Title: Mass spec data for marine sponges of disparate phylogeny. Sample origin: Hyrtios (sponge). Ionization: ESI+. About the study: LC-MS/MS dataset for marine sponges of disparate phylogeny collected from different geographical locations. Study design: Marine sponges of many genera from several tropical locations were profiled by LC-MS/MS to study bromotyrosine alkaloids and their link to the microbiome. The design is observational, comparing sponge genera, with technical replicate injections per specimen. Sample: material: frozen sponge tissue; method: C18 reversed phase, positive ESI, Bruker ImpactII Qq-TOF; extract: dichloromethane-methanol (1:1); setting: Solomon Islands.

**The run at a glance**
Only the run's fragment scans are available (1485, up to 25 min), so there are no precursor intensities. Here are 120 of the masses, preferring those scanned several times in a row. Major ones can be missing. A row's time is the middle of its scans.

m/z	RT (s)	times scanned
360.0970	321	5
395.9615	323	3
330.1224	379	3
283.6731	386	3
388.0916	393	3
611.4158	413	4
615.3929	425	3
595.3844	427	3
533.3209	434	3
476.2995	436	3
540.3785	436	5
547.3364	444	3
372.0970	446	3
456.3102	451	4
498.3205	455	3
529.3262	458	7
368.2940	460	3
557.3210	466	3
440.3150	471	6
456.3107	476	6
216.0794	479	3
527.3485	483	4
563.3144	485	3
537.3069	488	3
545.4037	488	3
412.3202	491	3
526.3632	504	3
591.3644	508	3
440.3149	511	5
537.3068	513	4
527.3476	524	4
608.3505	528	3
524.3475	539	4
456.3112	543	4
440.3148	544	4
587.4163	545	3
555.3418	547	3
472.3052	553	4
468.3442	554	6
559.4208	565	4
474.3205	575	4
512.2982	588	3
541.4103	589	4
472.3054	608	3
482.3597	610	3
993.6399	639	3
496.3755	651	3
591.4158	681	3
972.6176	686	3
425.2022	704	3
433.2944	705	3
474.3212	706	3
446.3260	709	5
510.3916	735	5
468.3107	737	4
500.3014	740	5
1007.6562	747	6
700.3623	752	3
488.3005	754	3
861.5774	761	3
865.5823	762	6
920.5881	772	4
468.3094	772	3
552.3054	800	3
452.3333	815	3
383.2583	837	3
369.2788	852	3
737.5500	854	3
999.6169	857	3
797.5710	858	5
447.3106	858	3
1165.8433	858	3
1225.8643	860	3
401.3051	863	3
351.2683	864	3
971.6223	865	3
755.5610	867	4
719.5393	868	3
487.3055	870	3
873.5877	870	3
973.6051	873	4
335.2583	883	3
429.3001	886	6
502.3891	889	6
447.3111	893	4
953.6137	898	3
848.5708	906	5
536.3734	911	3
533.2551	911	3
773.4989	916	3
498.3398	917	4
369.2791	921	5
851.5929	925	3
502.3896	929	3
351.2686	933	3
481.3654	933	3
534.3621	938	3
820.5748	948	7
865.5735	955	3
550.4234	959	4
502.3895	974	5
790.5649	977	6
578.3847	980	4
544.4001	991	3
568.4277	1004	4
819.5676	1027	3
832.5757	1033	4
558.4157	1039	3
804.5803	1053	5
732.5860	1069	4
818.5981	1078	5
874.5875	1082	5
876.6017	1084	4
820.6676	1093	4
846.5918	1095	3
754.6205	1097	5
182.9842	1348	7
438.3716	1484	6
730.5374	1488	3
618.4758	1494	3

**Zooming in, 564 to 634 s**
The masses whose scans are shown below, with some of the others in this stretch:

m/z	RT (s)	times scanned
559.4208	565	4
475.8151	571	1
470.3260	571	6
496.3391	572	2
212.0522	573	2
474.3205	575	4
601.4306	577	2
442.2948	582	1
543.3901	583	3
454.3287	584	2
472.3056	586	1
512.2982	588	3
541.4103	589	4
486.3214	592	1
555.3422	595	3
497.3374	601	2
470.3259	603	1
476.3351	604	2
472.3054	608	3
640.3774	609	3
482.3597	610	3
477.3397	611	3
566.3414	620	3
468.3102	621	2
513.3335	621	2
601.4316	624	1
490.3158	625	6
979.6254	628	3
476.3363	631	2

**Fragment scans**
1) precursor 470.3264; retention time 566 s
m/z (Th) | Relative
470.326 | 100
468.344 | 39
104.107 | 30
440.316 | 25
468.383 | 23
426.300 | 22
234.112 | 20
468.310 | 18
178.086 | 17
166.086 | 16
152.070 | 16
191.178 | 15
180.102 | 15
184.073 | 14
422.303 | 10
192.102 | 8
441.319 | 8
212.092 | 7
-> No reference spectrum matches. No confident formula. Neutral losses: CH2O to 440.316. Low-mass fragments fit 104.107 C5H14NO+. Commonly read as 104.107 (choline), though other structures fit.

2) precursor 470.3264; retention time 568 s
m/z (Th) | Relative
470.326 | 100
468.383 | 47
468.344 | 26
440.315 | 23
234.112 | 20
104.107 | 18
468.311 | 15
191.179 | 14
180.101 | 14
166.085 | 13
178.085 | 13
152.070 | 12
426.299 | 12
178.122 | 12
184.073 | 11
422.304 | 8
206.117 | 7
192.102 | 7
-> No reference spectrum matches. No confident formula. Neutral losses: CH2O to 440.315. Low-mass fragments fit 104.107 C5H14NO+. Commonly read as 104.107 (choline), though other structures fit.

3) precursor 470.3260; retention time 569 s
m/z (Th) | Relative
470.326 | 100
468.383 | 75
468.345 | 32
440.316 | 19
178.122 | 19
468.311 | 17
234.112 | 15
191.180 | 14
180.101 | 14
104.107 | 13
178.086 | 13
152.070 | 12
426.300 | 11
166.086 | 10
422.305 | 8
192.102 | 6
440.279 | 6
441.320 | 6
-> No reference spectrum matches. No confident formula. Neutral losses: CH2O to 440.316. Low-mass fragments fit 104.107 C5H14NO+. Commonly read as 104.107 (choline), though other structures fit.

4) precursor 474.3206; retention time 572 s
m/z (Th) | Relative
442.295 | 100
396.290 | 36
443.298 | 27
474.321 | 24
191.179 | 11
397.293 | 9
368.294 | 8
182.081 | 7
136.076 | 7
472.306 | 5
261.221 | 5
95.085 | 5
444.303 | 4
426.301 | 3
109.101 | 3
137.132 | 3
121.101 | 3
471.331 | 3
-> Likely formula C28H43NO5 ([M+H]+, ion C28H44NO5+).
Peaks: 474.321 C28H44NO5+ precursor; 442.295 C27H40NO4+ (CH4O lost); 396.290 C26H38NO2+ (C2H6O3 lost); 368.294 C25H38NO+; 261.221 C18H29O+; 182.081 C9H12NO3+; 136.076 C8H10NO+; 95.085 C7H11+

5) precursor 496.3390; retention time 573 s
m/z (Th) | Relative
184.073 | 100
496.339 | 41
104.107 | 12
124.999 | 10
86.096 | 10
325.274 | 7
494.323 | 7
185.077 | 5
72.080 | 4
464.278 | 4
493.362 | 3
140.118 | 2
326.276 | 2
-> Lipid: LPC 16:0 (C24H50NO7P, [M+H]+). Branching and the place of the chain on the backbone are not determined.
Peaks: 496.339 C24H51NO7P+ precursor; 325.274 C20H37O3+; 184.073 C5H15NO4P+; 124.999 C2H6O4P+; 104.107 C5H14NO+; 86.096 C5H12N+; 72.080 C4H10N+

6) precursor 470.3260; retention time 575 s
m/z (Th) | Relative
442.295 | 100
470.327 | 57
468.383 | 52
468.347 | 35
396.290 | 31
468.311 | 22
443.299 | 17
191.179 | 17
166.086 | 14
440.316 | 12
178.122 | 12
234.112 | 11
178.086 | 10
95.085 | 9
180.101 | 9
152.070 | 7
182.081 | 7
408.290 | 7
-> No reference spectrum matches. No confident formula. Neutral losses: C2H4 to 442.295, CH2O to 440.316. Low-mass fragments fit 95.085 C7H11+.

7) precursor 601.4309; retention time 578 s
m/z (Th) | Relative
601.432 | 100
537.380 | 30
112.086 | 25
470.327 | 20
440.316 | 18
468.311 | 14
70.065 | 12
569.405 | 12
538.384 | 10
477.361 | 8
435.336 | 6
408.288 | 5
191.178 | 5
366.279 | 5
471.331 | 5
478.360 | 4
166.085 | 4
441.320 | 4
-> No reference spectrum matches. No confident formula. Neutral losses: CH4O to 569.405. Low-mass fragments fit 70.065 C4H8N+. Commonly read as 70.065 (proline immonium), though other structures fit.

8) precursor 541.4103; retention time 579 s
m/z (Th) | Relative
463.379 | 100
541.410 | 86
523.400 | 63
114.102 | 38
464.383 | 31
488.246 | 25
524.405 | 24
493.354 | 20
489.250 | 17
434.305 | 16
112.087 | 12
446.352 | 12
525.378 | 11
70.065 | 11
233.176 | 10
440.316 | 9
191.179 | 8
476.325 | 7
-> Likely formula C32H52N4O3 ([M+H]+, ion C32H53N4O3+).
Peaks: 541.410 C32H53N4O3+ precursor; 525.378 C31H49N4O3+ (CH4 lost); 523.400 C32H51N4O2+ (H2O lost); 493.354 C30H45N4O2+; 463.379 C30H47N4+ (C2H6O3 lost); 446.352 C30H44N3+; 440.316 C28H42NO3+; 434.305 C29H40NO2+; 233.176 C13H21N4+; 114.102 C5H12N3+; 112.087 C5H10N3+; 70.065 C4H8N+

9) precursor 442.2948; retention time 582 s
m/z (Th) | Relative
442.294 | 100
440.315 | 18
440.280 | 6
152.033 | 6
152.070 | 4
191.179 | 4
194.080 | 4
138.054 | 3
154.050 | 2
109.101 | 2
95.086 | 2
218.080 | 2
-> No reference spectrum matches. No confident formula. Low-mass fragments fit 109.101 C8H13+, 95.086 C7H11+.

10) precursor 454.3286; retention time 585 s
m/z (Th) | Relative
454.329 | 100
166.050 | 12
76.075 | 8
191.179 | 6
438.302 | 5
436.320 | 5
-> Tentative composition C29H44NO3+. This scan alone may not settle the call.
Peaks: 454.329 C29H44NO3+ precursor; 438.302 C28H40NO3+ (CH4 lost); 436.320 C29H42NO2+ (H2O lost); 166.050 C8H8NO3+; 76.075 C3H10NO+

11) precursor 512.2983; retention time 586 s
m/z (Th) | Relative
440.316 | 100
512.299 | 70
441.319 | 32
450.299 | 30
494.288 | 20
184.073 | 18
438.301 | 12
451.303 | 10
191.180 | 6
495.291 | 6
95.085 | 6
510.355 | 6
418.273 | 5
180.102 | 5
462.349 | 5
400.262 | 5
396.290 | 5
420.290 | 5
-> Tentatively Borrelidin, CC1CC(C)CC(C)C(O)C(C#N)=CC=CCC(C2CCCC2C(=O)O)OC(=O)CC(O)C(C)C1 or a related isomer (C28H43NO6, [M+Na]+).
Peaks: 512.299 C28H43NNaO6+ precursor; 494.288 C28H41NNaO5+ (H2O lost); 450.299 C27H41NNaO3+ (CH2O3 lost); 438.301 C28H40NO3+; 396.290 C26H38NO2+; 180.102 C10H14NO2+; 95.085 C7H11+
Chance of each structure for C28H43NO6 [M+Na]+: Borrelidin, CC1CC(C)CC(C)C(O)C(C#N)=CC=CCC(C2CCCC2C(=O)O)OC(=O)CC(O)C(C)C1 (0.21); something else (0.79)

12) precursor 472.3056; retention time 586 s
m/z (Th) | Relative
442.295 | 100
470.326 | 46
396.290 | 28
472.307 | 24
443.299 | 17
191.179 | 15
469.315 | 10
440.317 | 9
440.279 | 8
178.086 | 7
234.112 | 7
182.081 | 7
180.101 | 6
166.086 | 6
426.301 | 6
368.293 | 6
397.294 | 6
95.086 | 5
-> Tentative composition C28H42NO5+. This scan alone may not settle the call.
Peaks: 472.307 C28H42NO5+ precursor; 442.295 C27H40NO4+ (CH2O lost); 440.279 C27H38NO4+ (CH4O lost); 426.301 C27H40NO3+ (CH2O2 lost); 396.290 C26H38NO2+ (C2H4O3 lost); 368.293 C25H38NO+; 234.112 C13H16NO3+; 182.081 C9H12NO3+; 180.101 C10H14NO2+; 178.086 C10H12NO2+; 166.086 C9H12NO2+; 95.086 C7H11+

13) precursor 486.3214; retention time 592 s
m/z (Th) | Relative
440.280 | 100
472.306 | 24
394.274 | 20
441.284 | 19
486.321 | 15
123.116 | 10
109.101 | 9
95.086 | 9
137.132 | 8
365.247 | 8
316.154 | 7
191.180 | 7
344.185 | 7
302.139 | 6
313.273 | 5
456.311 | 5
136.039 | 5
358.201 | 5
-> Likely formula C29H43NO5 ([M+H]+, ion C29H44NO5+).
Peaks: 486.321 C29H44NO5+ precursor; 472.306 C28H42NO5+ (CH2 lost); 456.311 C28H42NO4+ (CH2O lost); 440.280 C27H38NO4+ (C2H6O lost); 394.274 C26H36NO2+ (C3H8O3 lost); 365.247 C25H33O2+; 358.201 C21H28NO4+; 344.185 C20H26NO4+; 316.154 C18H22NO4+; 313.273 C19H37O3+; 302.139 C17H20NO4+; 137.132 C10H17+; 136.039 C7H6NO2+; 123.116 C9H15+; 109.101 C8H13+; 95.086 C7H11+

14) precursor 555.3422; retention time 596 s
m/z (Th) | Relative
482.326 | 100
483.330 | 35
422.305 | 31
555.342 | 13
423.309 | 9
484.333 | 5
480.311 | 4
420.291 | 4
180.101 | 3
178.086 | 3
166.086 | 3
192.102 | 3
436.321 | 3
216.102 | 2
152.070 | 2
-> Tentative composition C32H47N2O6+.
Peaks: 555.342 C32H47N2O6+ precursor; 482.326 C30H44NO4+ (C2H3NO2 lost); 480.311 C30H42NO4+ (C2H5NO2 lost); 422.305 C28H40NO2+

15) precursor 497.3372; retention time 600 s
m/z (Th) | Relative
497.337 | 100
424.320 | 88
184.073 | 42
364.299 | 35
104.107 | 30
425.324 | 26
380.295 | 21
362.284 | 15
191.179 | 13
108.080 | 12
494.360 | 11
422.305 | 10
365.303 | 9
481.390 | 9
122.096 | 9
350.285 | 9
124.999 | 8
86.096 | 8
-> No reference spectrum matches. Tentative formulas, best first: C30H45N2O4+, score 0.24. Neutral losses: C2H5NO2 to 422.305. Low-mass fragments fit 104.107 C5H14NO+, 86.096 C5H12N+. Commonly read as 104.107 (choline), though other structures fit.

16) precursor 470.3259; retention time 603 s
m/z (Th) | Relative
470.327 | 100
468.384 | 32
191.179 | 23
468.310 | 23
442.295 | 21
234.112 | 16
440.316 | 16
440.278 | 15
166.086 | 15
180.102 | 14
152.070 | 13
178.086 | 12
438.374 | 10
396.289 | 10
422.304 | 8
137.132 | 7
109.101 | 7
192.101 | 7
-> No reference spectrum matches. No confident formula. Neutral losses: C2H4 to 442.295, CH2O to 440.316. Low-mass fragments fit 137.132 C10H17+, 109.101 C8H13+.

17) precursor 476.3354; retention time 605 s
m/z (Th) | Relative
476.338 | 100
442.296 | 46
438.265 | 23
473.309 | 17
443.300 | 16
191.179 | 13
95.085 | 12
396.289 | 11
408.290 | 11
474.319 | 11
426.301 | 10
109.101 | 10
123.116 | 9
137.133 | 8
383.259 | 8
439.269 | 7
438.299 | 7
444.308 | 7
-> Tentative composition C28H46NO5+.
Peaks: 476.338 C28H46NO5+ precursor; 444.308 C27H42NO4+ (CH4O lost); 442.296 C27H40NO4+; 426.301 C27H40NO3+; 408.290 C27H38NO2+; 396.289 C26H38NO2+; 383.259 C25H35O3+; 137.133 C10H17+; 123.116 C9H15+; 109.101 C8H13+; 95.085 C7H11+

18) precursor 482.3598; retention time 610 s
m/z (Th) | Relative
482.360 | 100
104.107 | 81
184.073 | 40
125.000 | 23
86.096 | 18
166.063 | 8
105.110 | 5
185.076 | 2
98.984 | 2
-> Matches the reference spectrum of LPC O-16:0: C24H52NO6P, ion [M+H]+. (ether lysophosphatidylcholine).
Peaks: 482.360 C24H53NO6P+ precursor; 184.073 C5H15NO4P+; 166.063 C5H13NO3P+; 125.000 C2H6O4P+; 104.107 C5H14NO+; 98.984 H4O4P+; 86.096 C5H12N+

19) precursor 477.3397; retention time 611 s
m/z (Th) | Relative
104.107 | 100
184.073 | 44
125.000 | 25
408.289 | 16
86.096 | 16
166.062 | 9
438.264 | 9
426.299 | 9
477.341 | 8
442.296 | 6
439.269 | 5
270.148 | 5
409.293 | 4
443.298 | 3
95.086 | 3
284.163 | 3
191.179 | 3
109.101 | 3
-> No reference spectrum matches. No confident formula. Low-mass fragments fit 104.107 C5H14NO+, 86.096 C5H12N+. Commonly read as 104.107 (choline), though other structures fit.

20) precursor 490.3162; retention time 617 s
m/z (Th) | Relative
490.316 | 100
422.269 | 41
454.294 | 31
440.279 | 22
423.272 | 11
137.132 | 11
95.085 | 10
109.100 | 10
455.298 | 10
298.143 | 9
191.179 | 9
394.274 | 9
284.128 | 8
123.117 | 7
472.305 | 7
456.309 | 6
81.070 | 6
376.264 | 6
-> Ion formula C28H44NO6+; adduct and structure open.
Peaks: 490.316 C28H44NO6+ precursor; 472.305 C28H42NO5+ (H2O lost); 454.294 C28H40NO4+ (2 H2O lost); 440.279 C27H38NO4+; 422.269 C27H36NO3+; 394.274 C26H36NO2+; 376.264 C26H34NO+; 137.132 C10H17+; 123.117 C9H15+; 109.100 C8H13+; 95.085 C7H11+; 81.070 C6H9+

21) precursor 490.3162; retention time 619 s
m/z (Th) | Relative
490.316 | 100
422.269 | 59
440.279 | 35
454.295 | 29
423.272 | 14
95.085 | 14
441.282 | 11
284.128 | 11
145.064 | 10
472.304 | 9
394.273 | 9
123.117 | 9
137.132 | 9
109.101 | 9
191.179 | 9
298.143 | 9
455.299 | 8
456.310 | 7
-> Ion formula C28H44NO6+; adduct and structure open.
Peaks: 490.316 C28H44NO6+ precursor; 472.304 C28H42NO5+ (H2O lost); 454.295 C28H40NO4+ (2 H2O lost); 440.279 C27H38NO4+; 422.269 C27H36NO3+; 394.273 C26H36NO2+; 145.064 C10H9O+; 137.132 C10H17+; 123.117 C9H15+; 109.101 C8H13+; 95.085 C7H11+

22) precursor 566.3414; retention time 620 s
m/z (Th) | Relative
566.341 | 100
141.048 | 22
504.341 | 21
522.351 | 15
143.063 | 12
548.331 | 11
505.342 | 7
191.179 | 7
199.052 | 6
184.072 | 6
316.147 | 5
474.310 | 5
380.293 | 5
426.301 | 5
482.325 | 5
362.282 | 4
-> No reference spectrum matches. No confident formula. Neutral losses: H2O to 548.331, CO2 to 522.351.

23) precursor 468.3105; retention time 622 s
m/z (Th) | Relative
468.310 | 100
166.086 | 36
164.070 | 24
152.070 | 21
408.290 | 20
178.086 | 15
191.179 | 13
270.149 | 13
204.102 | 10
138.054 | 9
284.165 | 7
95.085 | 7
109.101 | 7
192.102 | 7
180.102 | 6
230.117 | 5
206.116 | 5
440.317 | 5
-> Likely formula C29H41NO4 ([M+H]+, ion C29H42NO4+). Class: Prenol lipids.
Peaks: 468.310 C29H42NO4+ precursor; 440.317 C28H42NO3+ (CO lost); 408.290 C27H38NO2+ (C2H4O2 lost); 284.165 C18H22NO2+; 270.149 C17H20NO2+; 230.117 C14H16NO2+; 206.116 C12H16NO2+; 204.102 C12H14NO2+; 192.102 C11H14NO2+; 180.102 C10H14NO2+; 178.086 C10H12NO2+; 166.086 C9H12NO2+; 164.070 C9H10NO2+; 152.070 C8H10NO2+; 138.054 C7H8NO2+; 109.101 C8H13+; 95.085 C7H11+

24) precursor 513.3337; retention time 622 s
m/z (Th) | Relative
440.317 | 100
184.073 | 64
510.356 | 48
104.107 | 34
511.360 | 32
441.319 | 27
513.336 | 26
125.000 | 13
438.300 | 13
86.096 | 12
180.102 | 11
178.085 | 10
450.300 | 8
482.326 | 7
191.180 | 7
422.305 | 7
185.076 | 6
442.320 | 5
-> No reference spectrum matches. No confident formula. Neutral losses: C2H5NO2 to 438.300. Low-mass fragments fit 104.107 C5H14NO+, 86.096 C5H12N+. Commonly read as 104.107 (choline), though other structures fit.

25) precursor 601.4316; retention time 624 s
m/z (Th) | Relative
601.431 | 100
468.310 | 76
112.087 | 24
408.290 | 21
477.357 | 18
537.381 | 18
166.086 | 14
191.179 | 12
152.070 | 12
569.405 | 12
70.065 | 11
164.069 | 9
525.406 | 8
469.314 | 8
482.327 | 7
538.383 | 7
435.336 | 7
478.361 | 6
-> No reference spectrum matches. No confident formula. Neutral losses: CH4O to 569.405. Low-mass fragments fit 70.065 C4H8N+.

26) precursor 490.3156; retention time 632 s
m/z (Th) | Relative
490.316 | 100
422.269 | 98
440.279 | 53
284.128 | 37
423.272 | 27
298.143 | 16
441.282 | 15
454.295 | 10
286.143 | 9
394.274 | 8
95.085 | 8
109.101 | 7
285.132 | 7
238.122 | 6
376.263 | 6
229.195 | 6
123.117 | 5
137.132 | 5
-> Likely formula C28H43NO6 ([M+H]+, ion C28H44NO6+).
Peaks: 490.316 C28H44NO6+ precursor; 454.295 C28H40NO4+ (2 H2O lost); 440.279 C27H38NO4+; 422.269 C27H36NO3+; 394.274 C26H36NO2+; 376.263 C26H34NO+; 286.143 C17H20NO3+; 238.122 C16H16NO+; 229.195 C17H25+; 137.132 C10H17+; 123.117 C9H15+; 109.101 C8H13+; 95.085 C7H11+

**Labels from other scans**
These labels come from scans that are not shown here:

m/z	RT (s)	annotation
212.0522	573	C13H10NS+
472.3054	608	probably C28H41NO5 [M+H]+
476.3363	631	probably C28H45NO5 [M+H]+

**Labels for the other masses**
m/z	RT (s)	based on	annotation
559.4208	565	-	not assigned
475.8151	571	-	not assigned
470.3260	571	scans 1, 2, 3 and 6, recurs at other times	not assigned (perhaps background, or a peak's tail)
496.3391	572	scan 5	LPC 16:0, C24H50NO7P [M+H]+
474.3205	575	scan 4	probably C28H43NO5 [M+H]+
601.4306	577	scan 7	not assigned
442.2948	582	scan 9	not assigned
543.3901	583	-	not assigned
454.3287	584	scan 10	tentatively C29H44NO3+
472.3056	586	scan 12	tentatively C28H42NO5+
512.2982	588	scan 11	tentatively Borrelidin or an isomer, C28H43NO6 [M+Na]+
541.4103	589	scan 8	probably C32H52N4O3 [M+H]+
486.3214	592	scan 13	probably C29H43NO5 [M+H]+
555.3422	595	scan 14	tentatively C32H47N2O6+
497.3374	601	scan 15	not assigned
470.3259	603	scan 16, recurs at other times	not assigned (perhaps background, or a peak's tail)
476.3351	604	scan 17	tentatively C28H46NO5+
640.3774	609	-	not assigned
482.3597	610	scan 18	putatively LPC O-16:0, C24H52NO6P [M+H]+
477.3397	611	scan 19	not assigned
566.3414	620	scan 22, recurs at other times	not assigned (perhaps background, or a peak's tail)
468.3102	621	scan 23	probably C29H41NO4 [M+H]+
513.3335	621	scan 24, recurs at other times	not assigned (perhaps background, or a peak's tail)
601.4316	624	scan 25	not assigned
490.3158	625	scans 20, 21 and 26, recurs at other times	probably C28H43NO6 [M+H]+ (perhaps background, or a peak's tail)
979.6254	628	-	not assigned